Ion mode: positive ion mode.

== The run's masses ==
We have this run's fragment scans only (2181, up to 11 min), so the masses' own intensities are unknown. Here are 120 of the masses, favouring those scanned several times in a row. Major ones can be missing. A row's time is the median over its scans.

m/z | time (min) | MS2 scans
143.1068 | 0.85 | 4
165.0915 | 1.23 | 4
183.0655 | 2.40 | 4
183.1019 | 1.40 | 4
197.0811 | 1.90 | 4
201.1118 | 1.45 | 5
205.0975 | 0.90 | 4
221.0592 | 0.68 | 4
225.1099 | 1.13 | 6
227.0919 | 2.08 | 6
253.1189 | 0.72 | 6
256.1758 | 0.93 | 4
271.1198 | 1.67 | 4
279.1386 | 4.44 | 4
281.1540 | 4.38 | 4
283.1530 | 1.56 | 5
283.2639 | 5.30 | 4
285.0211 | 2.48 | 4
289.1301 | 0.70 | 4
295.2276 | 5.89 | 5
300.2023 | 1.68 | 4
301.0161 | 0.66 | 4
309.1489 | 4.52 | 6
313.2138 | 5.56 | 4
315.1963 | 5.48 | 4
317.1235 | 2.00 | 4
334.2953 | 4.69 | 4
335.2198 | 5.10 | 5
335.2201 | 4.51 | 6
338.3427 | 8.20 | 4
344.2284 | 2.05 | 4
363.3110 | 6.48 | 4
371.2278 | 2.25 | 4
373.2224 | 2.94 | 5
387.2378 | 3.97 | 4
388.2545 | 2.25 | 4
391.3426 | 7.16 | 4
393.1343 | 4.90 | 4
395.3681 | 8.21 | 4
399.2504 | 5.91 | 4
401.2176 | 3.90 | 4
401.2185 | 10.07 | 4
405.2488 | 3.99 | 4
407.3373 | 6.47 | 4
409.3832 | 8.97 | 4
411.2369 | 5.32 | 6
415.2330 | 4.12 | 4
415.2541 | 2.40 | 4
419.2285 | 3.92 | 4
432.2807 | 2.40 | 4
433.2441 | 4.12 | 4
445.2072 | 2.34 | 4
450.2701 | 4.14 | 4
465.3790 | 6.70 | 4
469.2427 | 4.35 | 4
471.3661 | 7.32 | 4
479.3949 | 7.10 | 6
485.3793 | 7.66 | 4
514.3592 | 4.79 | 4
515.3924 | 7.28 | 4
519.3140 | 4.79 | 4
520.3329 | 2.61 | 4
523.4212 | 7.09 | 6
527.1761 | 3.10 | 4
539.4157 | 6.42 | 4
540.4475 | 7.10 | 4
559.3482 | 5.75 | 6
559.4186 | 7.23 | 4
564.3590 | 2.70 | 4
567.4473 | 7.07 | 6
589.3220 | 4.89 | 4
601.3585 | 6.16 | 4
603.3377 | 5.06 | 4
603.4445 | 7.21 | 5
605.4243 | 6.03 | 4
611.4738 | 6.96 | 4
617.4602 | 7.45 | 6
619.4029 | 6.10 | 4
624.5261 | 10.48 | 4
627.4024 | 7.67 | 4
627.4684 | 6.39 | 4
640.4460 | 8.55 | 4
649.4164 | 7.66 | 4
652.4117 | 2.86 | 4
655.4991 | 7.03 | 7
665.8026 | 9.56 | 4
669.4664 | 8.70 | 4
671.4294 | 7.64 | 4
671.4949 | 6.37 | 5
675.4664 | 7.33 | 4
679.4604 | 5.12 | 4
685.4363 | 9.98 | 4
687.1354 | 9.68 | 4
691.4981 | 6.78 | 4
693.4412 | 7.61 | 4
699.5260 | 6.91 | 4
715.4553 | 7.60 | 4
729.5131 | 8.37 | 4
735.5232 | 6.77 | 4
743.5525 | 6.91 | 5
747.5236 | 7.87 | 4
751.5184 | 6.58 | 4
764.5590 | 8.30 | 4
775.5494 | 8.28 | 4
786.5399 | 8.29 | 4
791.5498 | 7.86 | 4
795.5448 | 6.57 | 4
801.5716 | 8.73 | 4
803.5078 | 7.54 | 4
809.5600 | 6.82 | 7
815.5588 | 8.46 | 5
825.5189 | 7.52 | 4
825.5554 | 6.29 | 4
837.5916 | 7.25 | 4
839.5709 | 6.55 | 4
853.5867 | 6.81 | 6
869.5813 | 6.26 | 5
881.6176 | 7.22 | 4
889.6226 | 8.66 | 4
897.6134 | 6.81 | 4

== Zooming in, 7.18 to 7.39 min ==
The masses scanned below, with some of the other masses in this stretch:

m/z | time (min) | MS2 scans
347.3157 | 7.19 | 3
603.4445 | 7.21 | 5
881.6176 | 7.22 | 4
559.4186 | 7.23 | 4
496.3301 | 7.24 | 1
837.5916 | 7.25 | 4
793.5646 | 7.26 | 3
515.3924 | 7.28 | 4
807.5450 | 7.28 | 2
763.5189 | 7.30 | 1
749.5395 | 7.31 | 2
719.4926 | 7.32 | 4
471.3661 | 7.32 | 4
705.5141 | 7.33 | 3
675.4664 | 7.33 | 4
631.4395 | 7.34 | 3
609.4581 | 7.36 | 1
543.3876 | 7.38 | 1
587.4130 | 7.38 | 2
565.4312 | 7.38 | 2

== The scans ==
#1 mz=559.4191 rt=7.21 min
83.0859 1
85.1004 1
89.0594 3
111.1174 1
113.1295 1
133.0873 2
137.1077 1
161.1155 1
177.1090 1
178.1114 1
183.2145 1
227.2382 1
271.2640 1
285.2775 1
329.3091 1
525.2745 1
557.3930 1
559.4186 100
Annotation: Tentative composition C29H60NaO8+.

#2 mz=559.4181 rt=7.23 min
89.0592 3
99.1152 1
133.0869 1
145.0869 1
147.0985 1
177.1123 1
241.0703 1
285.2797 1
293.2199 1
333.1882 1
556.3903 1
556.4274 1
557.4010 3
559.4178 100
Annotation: Tentative composition C29H60NaO8+. A better scan would help confirm this.

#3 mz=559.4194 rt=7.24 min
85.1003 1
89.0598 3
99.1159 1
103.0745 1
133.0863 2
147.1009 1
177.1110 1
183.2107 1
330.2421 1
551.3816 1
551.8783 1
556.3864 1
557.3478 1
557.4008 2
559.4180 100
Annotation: C29H60NaO8+; most likely C29H60O8 as [M+Na]+. No structure assigned. A better scan would help confirm this. Estimated probability 0.71.
Peak assignments: 85.1003: C6H13+; 99.1159: C7H15+; 103.0745: C5H11O2+; 147.1009: C7H15O3+; 183.2107: C13H27+; 559.4180: precursor
Structure candidates for C29H60O8 [M+Na]+, most likely first: CCCCCCCCCCCCCCCOCCOCCOCCOCCOCCOCCOCCO (0.08); CCCCCCCCCCCCOCCOCCOCCOCCOCCCCCOCCOCCO (0.06); other (0.86)

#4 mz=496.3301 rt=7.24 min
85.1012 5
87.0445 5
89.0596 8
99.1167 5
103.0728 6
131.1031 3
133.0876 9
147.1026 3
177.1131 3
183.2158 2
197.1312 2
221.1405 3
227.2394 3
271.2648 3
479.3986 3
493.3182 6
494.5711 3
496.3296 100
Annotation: Low-mass fragments fit 99.1167 C7H15+, 89.0596 C4H9O2+, 87.0445 C4H7O2+, 85.1012 C6H13+. Often a marker: 89.0596 (polyethylene glycol unit); isomers are possible.

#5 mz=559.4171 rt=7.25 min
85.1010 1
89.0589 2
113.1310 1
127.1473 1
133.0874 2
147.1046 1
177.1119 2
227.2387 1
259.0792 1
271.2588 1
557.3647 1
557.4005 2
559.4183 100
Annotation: Tentative composition C29H60NaO8+.

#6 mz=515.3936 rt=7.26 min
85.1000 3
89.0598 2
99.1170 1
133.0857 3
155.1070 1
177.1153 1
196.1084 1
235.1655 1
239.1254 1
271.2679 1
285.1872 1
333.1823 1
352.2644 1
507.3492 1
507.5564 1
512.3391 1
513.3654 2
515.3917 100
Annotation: Tentative composition C27H56NaO7+. A better scan would help confirm this.

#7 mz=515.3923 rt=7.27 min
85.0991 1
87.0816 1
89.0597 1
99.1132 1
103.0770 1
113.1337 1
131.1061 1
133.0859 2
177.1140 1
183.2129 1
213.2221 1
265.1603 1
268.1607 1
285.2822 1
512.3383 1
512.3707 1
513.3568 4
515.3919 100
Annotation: Tentative composition C27H56NaO7+. A better scan would help confirm this.

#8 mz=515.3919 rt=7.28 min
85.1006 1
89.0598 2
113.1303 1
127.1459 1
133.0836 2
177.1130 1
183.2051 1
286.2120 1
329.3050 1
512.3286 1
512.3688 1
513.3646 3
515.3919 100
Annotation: Tentative composition C27H56NaO7+. A better scan would help confirm this.

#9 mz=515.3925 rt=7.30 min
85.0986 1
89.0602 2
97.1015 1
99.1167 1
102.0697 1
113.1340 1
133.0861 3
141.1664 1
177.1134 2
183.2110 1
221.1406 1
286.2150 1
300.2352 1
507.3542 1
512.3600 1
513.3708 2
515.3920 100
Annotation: Tentative composition C27H56NaO7+. A better scan would help confirm this.

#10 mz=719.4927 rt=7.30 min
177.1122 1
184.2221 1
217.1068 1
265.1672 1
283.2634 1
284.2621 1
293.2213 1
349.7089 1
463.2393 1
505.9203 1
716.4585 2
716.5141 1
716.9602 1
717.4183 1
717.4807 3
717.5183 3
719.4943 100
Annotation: Tentative composition C36H72NaO12+. A better scan would help confirm this.

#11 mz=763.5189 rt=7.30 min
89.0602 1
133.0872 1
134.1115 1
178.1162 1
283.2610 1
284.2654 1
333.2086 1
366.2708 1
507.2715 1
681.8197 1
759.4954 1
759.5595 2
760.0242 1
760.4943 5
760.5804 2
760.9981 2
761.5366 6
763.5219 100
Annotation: Low-mass fragments fit 89.0602 C4H9O2+. Often a marker: 89.0602 (polyethylene glycol unit); isomers are possible.

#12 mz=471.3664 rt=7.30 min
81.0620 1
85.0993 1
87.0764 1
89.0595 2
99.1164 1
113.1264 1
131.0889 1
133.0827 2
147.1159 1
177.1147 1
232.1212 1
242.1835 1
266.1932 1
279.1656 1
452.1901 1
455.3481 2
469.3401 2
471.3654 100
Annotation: Tentative composition C27H51O6+. A better scan would help confirm this.

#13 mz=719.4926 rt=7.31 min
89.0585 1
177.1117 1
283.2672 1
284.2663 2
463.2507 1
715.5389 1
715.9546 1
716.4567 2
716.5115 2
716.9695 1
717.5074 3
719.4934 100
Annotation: Tentative composition C36H72NaO12+. A better scan would help confirm this.

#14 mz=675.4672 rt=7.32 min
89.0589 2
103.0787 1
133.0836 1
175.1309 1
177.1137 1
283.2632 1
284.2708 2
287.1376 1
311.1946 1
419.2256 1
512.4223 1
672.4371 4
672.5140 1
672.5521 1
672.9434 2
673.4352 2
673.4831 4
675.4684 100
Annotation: Tentative composition C34H68NaO11+. A better scan would help confirm this.

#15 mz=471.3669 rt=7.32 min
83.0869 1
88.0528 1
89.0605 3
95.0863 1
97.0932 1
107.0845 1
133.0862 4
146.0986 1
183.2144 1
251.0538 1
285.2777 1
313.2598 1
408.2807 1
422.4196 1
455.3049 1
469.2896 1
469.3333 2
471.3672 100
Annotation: Tentative composition C27H51O6+. A better scan would help confirm this.

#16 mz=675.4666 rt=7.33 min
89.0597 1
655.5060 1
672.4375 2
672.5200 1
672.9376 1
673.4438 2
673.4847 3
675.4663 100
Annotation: Tentative composition C34H68NaO11+. A better scan would help confirm this.

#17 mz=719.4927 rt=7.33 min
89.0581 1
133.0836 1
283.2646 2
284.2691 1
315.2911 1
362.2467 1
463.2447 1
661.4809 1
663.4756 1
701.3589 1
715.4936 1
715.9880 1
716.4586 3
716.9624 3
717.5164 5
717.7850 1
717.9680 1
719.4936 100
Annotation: Tentative composition C36H72NaO12+. A better scan would help confirm this.

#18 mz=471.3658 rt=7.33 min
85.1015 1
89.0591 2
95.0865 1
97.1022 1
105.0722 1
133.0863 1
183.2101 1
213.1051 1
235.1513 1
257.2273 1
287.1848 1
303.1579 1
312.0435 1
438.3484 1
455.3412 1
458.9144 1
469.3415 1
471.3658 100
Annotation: Tentative composition C25H52NaO6+. Another ion of the same compound would help confirm this.

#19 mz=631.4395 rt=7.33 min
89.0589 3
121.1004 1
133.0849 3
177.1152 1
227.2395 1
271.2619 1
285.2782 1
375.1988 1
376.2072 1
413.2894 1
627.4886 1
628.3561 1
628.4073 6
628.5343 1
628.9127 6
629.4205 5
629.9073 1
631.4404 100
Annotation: Tentative composition C32H64NaO10+. A better scan would help confirm this.

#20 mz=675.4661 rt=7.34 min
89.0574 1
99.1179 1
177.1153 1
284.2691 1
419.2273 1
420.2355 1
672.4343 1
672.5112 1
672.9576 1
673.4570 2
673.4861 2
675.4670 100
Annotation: Tentative composition C34H68NaO11+. A better scan would help confirm this.

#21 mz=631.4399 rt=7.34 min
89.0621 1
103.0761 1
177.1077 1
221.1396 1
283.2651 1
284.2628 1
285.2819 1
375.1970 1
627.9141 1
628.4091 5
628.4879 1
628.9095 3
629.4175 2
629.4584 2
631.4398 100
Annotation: Tentative composition C32H64NaO10+. A better scan would help confirm this.

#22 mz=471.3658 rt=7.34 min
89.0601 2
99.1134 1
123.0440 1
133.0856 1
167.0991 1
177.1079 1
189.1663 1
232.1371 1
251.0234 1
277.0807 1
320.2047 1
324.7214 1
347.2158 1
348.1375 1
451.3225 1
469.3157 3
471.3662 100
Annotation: Tentative composition C25H52NaO6+. Another ion of the same compound would help confirm this.

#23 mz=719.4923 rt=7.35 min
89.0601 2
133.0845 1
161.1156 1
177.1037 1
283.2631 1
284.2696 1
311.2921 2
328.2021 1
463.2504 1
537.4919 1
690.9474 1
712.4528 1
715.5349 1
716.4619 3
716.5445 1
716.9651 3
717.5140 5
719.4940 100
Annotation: Tentative composition C36H72NaO12+. A better scan would help confirm this.

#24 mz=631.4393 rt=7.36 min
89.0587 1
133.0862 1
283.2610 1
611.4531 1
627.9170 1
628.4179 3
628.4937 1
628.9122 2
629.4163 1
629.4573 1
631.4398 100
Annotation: Tentative composition C32H64NaO10+. A better scan would help confirm this.

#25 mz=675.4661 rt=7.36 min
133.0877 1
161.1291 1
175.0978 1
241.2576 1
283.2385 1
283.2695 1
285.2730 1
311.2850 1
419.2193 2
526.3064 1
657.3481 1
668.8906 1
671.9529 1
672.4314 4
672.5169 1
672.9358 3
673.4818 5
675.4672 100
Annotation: Tentative composition C34H68NaO11+. A better scan would help confirm this.

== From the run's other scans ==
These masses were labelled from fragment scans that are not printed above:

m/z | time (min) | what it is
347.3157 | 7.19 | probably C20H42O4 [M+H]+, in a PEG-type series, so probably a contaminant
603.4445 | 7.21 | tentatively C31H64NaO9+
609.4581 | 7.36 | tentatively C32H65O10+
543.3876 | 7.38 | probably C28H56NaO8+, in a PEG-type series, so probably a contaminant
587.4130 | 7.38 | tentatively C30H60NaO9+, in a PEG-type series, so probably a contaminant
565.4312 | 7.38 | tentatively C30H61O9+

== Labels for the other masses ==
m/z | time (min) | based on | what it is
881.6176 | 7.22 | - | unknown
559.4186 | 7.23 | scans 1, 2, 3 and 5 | probably C29H60O8 [M+Na]+
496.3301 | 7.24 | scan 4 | unknown
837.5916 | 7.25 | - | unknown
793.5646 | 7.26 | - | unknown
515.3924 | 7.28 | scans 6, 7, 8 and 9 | tentatively C27H56NaO7+
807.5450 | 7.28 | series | probably a PEG-type polymer or detergent, in a series 44.026 Da apart in neutral mass
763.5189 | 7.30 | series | probably a PEG-type polymer or detergent, in a series 44.026 Da apart in neutral mass
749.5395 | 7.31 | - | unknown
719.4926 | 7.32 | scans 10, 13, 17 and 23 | tentatively C36H72NaO12+, in a PEG-type series, so probably a contaminant
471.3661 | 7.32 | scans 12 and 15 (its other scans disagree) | tentatively C27H51O6+
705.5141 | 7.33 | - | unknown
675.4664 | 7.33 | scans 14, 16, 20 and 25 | tentatively C34H68NaO11+, in a PEG-type series, so probably a contaminant
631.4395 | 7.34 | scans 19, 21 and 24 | tentatively C32H64NaO10+, in a PEG-type series, so probably a contaminant